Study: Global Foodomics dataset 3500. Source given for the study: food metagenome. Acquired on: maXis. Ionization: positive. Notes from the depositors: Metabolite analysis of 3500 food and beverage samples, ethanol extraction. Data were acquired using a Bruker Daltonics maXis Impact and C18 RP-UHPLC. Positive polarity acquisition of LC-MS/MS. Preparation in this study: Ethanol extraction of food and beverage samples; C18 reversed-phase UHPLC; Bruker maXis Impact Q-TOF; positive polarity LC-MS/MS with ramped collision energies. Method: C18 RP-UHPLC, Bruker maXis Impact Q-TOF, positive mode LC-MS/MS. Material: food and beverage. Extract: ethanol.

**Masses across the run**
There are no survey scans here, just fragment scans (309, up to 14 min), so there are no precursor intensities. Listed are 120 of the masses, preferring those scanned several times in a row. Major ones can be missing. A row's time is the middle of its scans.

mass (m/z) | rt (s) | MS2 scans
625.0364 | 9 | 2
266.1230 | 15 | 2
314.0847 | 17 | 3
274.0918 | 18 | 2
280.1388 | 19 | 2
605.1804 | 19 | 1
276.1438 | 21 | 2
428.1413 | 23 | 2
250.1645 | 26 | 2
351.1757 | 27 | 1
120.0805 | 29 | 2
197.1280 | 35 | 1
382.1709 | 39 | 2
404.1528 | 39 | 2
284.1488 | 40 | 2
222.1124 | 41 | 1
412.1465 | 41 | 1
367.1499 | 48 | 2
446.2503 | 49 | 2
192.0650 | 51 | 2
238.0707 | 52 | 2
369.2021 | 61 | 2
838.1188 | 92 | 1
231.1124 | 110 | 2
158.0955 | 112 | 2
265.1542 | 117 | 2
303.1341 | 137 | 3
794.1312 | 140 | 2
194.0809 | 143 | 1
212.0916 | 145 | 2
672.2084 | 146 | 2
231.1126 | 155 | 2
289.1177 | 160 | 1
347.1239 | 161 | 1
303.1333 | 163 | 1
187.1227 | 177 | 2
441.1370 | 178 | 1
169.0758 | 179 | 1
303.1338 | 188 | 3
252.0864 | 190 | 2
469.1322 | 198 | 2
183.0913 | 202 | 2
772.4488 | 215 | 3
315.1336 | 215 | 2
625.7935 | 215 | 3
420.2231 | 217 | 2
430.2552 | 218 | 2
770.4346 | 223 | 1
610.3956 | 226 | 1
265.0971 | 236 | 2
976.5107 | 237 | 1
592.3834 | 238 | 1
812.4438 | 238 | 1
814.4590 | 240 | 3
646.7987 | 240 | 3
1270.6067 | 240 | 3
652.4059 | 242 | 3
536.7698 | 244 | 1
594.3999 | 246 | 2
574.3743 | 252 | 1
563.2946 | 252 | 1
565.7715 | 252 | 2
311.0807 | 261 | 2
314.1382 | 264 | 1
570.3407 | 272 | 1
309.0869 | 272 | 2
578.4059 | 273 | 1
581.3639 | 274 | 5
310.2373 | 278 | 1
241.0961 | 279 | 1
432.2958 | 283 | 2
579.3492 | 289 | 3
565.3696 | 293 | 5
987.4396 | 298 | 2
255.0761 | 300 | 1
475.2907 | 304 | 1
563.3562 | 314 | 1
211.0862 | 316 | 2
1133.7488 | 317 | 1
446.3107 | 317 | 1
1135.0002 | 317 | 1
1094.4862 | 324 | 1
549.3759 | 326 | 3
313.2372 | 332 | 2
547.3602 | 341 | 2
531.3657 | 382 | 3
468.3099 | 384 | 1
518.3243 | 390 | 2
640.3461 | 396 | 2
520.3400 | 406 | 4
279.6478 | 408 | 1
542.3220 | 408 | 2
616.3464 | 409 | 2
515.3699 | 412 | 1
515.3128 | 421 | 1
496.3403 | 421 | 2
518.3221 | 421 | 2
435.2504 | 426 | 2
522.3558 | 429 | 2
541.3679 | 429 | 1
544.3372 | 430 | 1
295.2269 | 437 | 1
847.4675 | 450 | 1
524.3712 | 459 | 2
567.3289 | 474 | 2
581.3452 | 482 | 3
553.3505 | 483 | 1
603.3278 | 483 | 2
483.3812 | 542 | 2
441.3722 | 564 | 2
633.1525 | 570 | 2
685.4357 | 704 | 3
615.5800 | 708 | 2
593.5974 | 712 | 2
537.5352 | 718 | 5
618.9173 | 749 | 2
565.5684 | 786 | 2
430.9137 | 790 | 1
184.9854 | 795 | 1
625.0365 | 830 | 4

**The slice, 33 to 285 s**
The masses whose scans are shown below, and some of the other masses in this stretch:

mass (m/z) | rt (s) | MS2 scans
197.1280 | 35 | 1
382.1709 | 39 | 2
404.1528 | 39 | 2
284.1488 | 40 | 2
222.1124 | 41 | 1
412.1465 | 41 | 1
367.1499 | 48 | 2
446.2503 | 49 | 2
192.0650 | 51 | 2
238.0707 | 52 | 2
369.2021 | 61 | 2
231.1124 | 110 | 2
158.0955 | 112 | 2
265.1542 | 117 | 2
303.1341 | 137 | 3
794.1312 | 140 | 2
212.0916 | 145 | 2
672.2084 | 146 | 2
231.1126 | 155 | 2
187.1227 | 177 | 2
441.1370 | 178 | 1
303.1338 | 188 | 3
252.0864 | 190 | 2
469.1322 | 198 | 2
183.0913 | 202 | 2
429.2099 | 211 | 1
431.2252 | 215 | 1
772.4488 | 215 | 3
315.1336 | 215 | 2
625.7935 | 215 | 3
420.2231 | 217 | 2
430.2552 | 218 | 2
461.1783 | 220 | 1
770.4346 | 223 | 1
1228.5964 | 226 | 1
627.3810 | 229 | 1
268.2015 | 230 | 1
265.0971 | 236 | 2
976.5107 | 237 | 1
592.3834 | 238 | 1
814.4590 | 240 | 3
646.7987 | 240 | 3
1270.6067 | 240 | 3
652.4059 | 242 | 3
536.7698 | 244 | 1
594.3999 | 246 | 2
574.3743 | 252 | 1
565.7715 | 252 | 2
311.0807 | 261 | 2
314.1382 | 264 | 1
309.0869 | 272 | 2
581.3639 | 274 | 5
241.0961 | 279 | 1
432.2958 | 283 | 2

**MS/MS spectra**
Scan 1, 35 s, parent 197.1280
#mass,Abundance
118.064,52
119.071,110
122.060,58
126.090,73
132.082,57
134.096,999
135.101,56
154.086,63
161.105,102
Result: Ion C10H17N2O2+, likely [M+H]+ of C10H16N2O2; structure open.
Peaks: m/z 122.060 C7H8NO+ (C3H9NO lost) | m/z 126.090 C7H12NO+ (C3H5NO lost) | m/z 134.096 C9H12N+ (CH5NO2 lost) | m/z 154.086 C8H12NO2+ (C2H5N lost)

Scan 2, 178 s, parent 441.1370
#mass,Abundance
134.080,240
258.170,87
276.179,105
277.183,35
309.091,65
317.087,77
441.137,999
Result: Ion formula C18H26NaO11+; adduct and structure open. This scan alone may not settle the call.

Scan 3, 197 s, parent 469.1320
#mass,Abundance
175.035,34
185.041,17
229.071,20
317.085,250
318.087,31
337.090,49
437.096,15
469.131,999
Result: [M+Na]+ of C19H26O12; probably Gaultherin, COC(=O)c1ccccc1OC1OC(COC2OCC(O)C(O)C2O)C(O)C(O)C1O or a near isomer.
Structure candidates for C19H26O12 [M+Na]+, most likely first: Gaultherin, COC(=O)c1ccccc1OC1OC(COC2OCC(O)C(O)C2O)C(O)C(O)C1O, p=0.40 | other, p=0.60
Peaks: m/z 175.035 C8H8NaO3+ | m/z 185.041 C6H10NaO5+ | m/z 229.071 C10H13O6+ | m/z 337.090 C14H18NaO8+ (C5H8O4 lost) | m/z 469.131 C19H26NaO12+ precursor

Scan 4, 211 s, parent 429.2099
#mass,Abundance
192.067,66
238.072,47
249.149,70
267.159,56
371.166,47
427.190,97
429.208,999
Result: Tentative composition C19H34NaO9+. This scan alone may not settle the call.

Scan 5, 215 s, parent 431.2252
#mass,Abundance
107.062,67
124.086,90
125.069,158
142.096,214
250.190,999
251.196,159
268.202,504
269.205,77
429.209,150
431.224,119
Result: Tentative composition C22H31N4O5+. This scan alone may not settle the call.
Structure candidates for C22H30N4O5 [M+H]+, most likely first: CC1NC(C(=O)NC(C(=O)NC(C(=O)O)C(C)O)C(C)C)Cc2c1[nH]c1ccccc21 (in silico), p=0.12 | other, p=0.88
Peaks: m/z 124.086 C6H10N3+ | m/z 250.190 C14H24N3O+ (C8H7NO4 lost) | m/z 268.202 C14H26N3O2+ (C8H5NO3 lost) | m/z 431.224 C22H31N4O5+ precursor

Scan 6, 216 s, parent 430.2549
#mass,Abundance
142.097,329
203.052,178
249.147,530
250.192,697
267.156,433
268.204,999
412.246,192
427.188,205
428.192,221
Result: Tentative composition C20H36N3O7+.
Peaks: m/z 142.097 C6H12N3O+ | m/z 250.192 C14H24N3O+ (C6H12O6 lost) | m/z 267.156 C10H23N2O6+ (C10H13NO lost) | m/z 268.204 C19H26N+ | m/z 412.246 C20H34N3O6+ (H2O lost)

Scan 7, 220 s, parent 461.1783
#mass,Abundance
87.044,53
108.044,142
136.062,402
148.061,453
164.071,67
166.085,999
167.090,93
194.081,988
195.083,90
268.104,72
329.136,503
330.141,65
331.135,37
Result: Precursor loses C5H8O4 to 329.136. Small ions: 87.044 C4H7O2+. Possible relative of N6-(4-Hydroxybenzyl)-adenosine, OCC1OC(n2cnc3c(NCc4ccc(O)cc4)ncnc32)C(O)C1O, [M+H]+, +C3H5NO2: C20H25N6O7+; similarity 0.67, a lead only.

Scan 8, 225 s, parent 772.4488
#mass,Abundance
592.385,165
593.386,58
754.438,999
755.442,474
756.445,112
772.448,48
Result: Ion C39H66NO14+, likely [M+H]+ of C39H65NO14; structure open.
Peaks: m/z 592.385 C33H54NO8+ (C6H12O6 lost) | m/z 754.438 C39H64NO13+ (H2O lost) | m/z 772.448 C39H66NO14+ precursor

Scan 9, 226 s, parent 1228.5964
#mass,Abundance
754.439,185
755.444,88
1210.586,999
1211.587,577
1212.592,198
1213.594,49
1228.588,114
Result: Ion C56H94NO28+, likely [M+H]+ of C56H93NO28; structure open.
Peaks: m/z 1210.586 C56H92NO27+ (H2O lost) | m/z 1211.587 C56H93NO27+• | m/z 1228.588 C56H94NO28+ precursor

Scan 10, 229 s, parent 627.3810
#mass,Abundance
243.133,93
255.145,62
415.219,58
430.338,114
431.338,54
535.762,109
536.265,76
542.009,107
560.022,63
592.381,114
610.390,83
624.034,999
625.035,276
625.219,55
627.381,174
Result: Tentative composition C28H51N8O8+. This scan alone may not settle the call. Much of the strong signal is not assigned to this ion.

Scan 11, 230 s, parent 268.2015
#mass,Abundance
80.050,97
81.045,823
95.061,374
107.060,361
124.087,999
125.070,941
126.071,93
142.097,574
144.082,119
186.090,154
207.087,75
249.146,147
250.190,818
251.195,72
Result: [M+H]+ of C14H25N3O2; best candidate, uncertain: CCCCCCCC(=O)NC(CO)Cc1cnc[nH]1. Likely class: Fatty Acyls.
Structure candidates for C14H25N3O2 [M+H]+, most likely first: CCCCCCCC(=O)NC(CO)Cc1cnc[nH]1, p=0.64 | other, p=0.36
Peaks: m/z 80.050 C5H6N+ (C9H20N2O2 lost) | m/z 81.045 C4H5N2+ (C10H21NO2 lost) | m/z 95.061 C5H7N2+ (C9H19NO2 lost) | m/z 107.060 C6H7N2+ (C8H19NO2 lost) | m/z 124.087 C6H10N3+ (C8H16O2 lost) | m/z 125.070 C6H9N2O+ (C8H17NO lost) | m/z 142.097 C6H12N3O+ (C8H14O lost) | m/z 250.190 C14H24N3O+ (H2O lost)

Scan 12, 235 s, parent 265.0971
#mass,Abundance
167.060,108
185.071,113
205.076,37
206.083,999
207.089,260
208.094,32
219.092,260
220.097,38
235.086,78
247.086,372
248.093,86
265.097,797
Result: Likely Perlolyrine, OCc1ccc(-c2nccc3c2[nH]c2ccccc23)o1 (C16H12N2O2, [M+H]+).
Structure candidates for C16H12N2O2 [M+H]+, most likely first: Perlolyrine, OCc1ccc(-c2nccc3c2[nH]c2ccccc23)o1, p=0.74 | other, p=0.26
Peaks: m/z 167.060 C11H7N2+ (*c1nccc2c1[nH]c1ccccc12) | m/z 185.071 C11H9N2O+ (C5H4O lost) | m/z 206.083 C14H10N2+• | m/z 219.092 C15H11N2+ (CH2O2 lost) | m/z 235.086 C15H11N2O+ (CH2O lost) | m/z 247.086 C16H11N2O+ (H2O lost) | m/z 265.097 C16H13N2O2+ precursor

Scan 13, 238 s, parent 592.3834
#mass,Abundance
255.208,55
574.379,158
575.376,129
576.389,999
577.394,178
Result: Tentative composition C33H54NO8+. This scan alone may not settle the call.

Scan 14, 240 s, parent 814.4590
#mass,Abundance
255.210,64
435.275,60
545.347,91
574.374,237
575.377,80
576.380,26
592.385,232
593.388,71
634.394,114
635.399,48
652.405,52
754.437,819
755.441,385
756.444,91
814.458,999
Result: Precursor loses C2H4O2 to 754.437, C6H12O6 to 634.394.

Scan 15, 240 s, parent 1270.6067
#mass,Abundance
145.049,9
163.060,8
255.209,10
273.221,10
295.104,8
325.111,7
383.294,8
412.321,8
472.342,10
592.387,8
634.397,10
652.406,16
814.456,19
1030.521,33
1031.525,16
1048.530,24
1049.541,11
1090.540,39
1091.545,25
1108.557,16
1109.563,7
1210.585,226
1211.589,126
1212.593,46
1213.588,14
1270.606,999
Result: Ion C58H96NO29+, likely [M+H]+ of C58H95NO29; structure open.
Structure candidates for C58H95NO29 [M+H]+, most likely first: Esculeoside A, CC(=O)OC1CC(COC2OC(CO)C(O)C(O)C2O)CNC12OC1CC3C4CCC5CC(OC6OC(CO)C(OC7OC(CO)C(O)C(OC8OCC(O)C(O)C8O)C7OC7OC(CO)C(O)C(O)C7O)C(O)C6O)CCC5(C)C4CCC3(C)C1C2C, p=0.47 | CC(=O)OC1C(OC2OC(CO)C(O)C(O)C2O)C(C)CNC12OC1CC3C4CCC5CC(OC6OC(CO)C(OC7OC(CO)C(O)C(OC8OCC(O)C(O)C8O)C7OC7OC(CO)C(O)C(O)C7O)C(O)C6O)CCC5(C)C4CCC3(C)C1C2C, p=0.09 | CC(=O)OC1CC(COC2OC(CO)C(O)C(O)C2O)CNC12OC1CC3C4CCC5CC(OC6OC(CO)C(OC7OC(CO)C(OC8OCC(O)C(O)C8O)C(O)C7OC7OC(CO)C(O)C(O)C7O)C(O)C6O)CCC5(C)C4CCC3(C)C1C2C, p=0.09 | CC(=O)OC1CC(COC2OC(CO)C(O)C(O)C2O)CNC12OC1CC3C4CCC5CC(OC6OC(CO)C(OC7OC(CO)C(O)C(O)C7OC7OC(CO)C(O)C(OC8OCC(O)C(O)C8O)C7O)C(O)C6O)CCC5(C)C4CCC3(C)C1C2C, p=0.06 | other, p=0.29
Peaks: m/z 255.209 C19H27+ | m/z 273.221 C19H29O+ | m/z 472.342 C29H46NO4+ | m/z 814.456 C41H68NO15+ | m/z 1049.541 C47H85O25+ | m/z 1090.540 C52H84NO23+ (C6H12O6 lost) | m/z 1210.585 C56H92NO27+ (C2H4O2 lost) | m/z 1211.589 C56H93NO27+• | m/z 1213.588 C56H93O28+ (C2H3NO lost) | m/z 1270.606 C58H96NO29+ precursor

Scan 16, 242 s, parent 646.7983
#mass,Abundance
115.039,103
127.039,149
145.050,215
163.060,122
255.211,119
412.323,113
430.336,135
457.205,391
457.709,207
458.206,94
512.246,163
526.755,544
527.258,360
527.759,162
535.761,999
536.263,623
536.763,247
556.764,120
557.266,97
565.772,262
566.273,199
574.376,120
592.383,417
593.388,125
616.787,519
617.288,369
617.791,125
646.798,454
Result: Precursor loses CH2O to 616.787. Small ions: 115.039 C5H7O3+.

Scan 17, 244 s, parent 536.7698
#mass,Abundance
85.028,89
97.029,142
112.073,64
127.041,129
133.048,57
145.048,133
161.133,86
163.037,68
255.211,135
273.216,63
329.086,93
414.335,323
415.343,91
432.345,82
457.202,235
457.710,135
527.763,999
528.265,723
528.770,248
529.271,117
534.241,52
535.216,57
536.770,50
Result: Small ions: 161.133 C12H17+, 85.028 C4H5O2+.

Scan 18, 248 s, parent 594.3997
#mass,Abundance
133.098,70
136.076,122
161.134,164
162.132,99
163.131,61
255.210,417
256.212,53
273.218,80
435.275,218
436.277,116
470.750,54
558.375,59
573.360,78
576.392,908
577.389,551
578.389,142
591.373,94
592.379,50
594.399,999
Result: Ion C33H56NO8+, likely [M+H]+ of C33H55NO8; structure open. Likely class: Steroids and steroid derivatives. This scan alone may not settle the call.
Peaks: m/z 136.076 C8H10NO+ | m/z 255.210 C19H27+ | m/z 435.275 C25H39O6+ (C8H17NO2 lost) | m/z 558.375 C33H52NO6+ (2 H2O lost) | m/z 576.392 C33H54NO7+ (H2O lost) | m/z 594.399 C33H56NO8+ precursor

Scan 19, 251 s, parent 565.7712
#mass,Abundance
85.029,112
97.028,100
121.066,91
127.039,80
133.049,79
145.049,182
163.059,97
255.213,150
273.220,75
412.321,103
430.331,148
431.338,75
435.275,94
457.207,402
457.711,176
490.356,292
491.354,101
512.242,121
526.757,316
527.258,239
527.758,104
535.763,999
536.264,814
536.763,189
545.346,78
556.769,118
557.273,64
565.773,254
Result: Precursor loses CH2O to 535.763. Small ions: 127.039 C6H7O3+, 121.066 C8H9O+, 85.029 C4H5O2+.

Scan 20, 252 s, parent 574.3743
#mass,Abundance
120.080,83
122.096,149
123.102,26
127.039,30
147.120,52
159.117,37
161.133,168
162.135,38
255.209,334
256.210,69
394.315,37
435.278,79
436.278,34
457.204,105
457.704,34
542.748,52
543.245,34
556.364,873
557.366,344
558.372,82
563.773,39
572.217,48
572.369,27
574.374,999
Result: Precursor loses H2O to 556.364. Small ions: 161.133 C12H17+, 122.096 C8H12N+, 120.080 C8H10N+. Tentative formulas, best first: C31H53NNaO7+, score 0.16.

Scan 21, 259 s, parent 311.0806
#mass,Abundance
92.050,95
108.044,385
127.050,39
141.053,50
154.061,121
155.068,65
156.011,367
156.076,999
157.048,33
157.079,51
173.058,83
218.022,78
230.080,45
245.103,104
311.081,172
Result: Likely Sulfadimethoxine, COc1cc(NS(=O)(=O)c2ccc(N)cc2)nc(OC)n1 (C12H14N4O4S, [M+H]+). Likely class: Benzene and substituted derivatives.
Structure candidates for C12H14N4O4S [M+H]+, most likely first: Sulfadimethoxine, COc1cc(NS(=O)(=O)c2ccc(N)cc2)nc(OC)n1, p=0.79 | sulphamoprine, COc1cc(OC)nc(NS(=O)(=O)c2ccc(N)cc2)n1, p=0.09 | Sulfadoxine, COc1ncnc(NS(=O)(=O)c2ccc(N)cc2)c1OC, p=0.05 | other, p=0.07
Peaks: m/z 92.050 C6H6N+ (*c1ccc(N)cc1) | m/z 108.044 C6H6NO+ | m/z 154.061 C6H8N3O2+ (*Nc1cc(OC)nc(OC)n1) | m/z 156.011 C6H6NO2S+ (*S(=O)(=O)c1ccc(N)cc1) | m/z 156.076 C6H10N3O2+ (*Nc1cc(OC)nc(OC)n1) | m/z 218.022 C6H8N3O4S+ (*S(=O)(=O)Nc1cc(OC)nc(OC)n1) | m/z 245.103 C12H13N4O2+ (H2O2S lost) | m/z 311.081 C12H15N4O4S+ precursor

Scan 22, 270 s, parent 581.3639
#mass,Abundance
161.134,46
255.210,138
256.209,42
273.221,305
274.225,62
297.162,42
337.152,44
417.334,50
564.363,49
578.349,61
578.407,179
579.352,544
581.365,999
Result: Tentative composition C40H45N4+. This scan alone may not settle the call.

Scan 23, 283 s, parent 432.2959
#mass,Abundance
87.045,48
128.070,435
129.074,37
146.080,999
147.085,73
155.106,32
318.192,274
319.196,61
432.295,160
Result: Tentative composition C22H42NO7+.
Peaks: m/z 87.045 C4H7O2+ | m/z 128.070 C6H10NO2+ | m/z 146.080 C6H12NO3+ | m/z 318.192 C15H28NO6+ (C7H14O lost) | m/z 432.295 C22H42NO7+ precursor

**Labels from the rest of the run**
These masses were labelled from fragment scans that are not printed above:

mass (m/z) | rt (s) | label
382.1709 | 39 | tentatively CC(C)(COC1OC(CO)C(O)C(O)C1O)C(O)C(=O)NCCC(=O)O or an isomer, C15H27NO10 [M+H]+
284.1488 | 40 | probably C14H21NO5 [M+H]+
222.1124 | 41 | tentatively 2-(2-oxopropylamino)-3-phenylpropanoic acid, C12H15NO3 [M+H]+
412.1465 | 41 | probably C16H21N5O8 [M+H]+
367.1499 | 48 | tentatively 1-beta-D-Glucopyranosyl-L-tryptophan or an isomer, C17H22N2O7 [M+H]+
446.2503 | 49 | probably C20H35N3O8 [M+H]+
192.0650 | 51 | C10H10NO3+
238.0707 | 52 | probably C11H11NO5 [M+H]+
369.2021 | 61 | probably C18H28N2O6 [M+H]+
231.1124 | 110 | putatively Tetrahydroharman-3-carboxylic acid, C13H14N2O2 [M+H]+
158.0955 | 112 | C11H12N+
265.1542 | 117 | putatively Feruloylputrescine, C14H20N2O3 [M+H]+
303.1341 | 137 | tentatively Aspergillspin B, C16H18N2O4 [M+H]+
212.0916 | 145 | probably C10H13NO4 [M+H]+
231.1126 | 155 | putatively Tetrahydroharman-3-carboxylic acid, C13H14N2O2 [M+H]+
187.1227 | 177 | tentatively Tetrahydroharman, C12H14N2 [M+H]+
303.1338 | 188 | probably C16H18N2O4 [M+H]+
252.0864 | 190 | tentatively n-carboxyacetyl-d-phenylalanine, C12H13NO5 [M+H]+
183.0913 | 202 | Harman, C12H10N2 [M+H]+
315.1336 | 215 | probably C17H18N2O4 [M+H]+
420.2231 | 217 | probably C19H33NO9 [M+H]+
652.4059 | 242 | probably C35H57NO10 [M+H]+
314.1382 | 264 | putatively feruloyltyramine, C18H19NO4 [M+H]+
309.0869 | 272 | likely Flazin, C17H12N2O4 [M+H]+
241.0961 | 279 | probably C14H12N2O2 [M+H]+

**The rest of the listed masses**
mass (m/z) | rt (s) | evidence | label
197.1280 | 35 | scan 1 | probably C10H16N2O2 [M+H]+
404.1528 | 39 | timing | probably [M+Na]+ of the molecule that gives 382.1709 (C15H27NO10)
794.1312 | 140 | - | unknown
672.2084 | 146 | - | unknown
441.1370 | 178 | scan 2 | probably C18H26NaO11+
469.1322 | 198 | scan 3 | likely Gaultherin or an isomer, C19H26O12 [M+Na]+
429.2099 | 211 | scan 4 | tentatively C19H34NaO9+
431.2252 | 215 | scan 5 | tentatively C22H31N4O5+
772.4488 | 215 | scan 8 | probably C39H65NO14 [M+H]+
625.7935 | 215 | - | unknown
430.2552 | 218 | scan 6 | tentatively C20H36N3O7+
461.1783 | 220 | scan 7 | unknown
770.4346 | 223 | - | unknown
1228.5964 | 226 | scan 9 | probably C56H93NO28 [M+H]+
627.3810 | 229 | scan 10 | tentatively C28H51N8O8+ (the spectrum may be mixed)
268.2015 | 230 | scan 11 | tentatively CCCCCCCC(=O)NC(CO)Cc1cnc[nH]1, C14H25N3O2 [M+H]+
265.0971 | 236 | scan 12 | likely Perlolyrine, C16H12N2O2 [M+H]+
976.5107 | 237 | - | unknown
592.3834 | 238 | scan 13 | tentatively C33H54NO8+
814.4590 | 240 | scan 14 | unknown
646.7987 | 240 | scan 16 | unknown
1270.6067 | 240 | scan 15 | probably C58H95NO29 [M+H]+
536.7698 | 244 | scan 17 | unknown
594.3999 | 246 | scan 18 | probably C33H55NO8 [M+H]+
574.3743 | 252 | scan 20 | unknown
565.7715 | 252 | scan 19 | unknown
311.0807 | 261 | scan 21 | likely Sulfadimethoxine, C12H14N4O4S [M+H]+, often an added standard
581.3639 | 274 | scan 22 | tentatively C40H45N4+
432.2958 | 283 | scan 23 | tentatively C22H42NO7+

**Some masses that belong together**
- At 39 s, 2 masses probably come from one molecule, tentatively CC(C)(COC1OC(CO)C(O)C(O)C1O)C(O)C(=O)NCCC(=O)O or an isomer (C15H27NO10): 382.1709 [M+H]+ and 404.1528 [M+Na]+.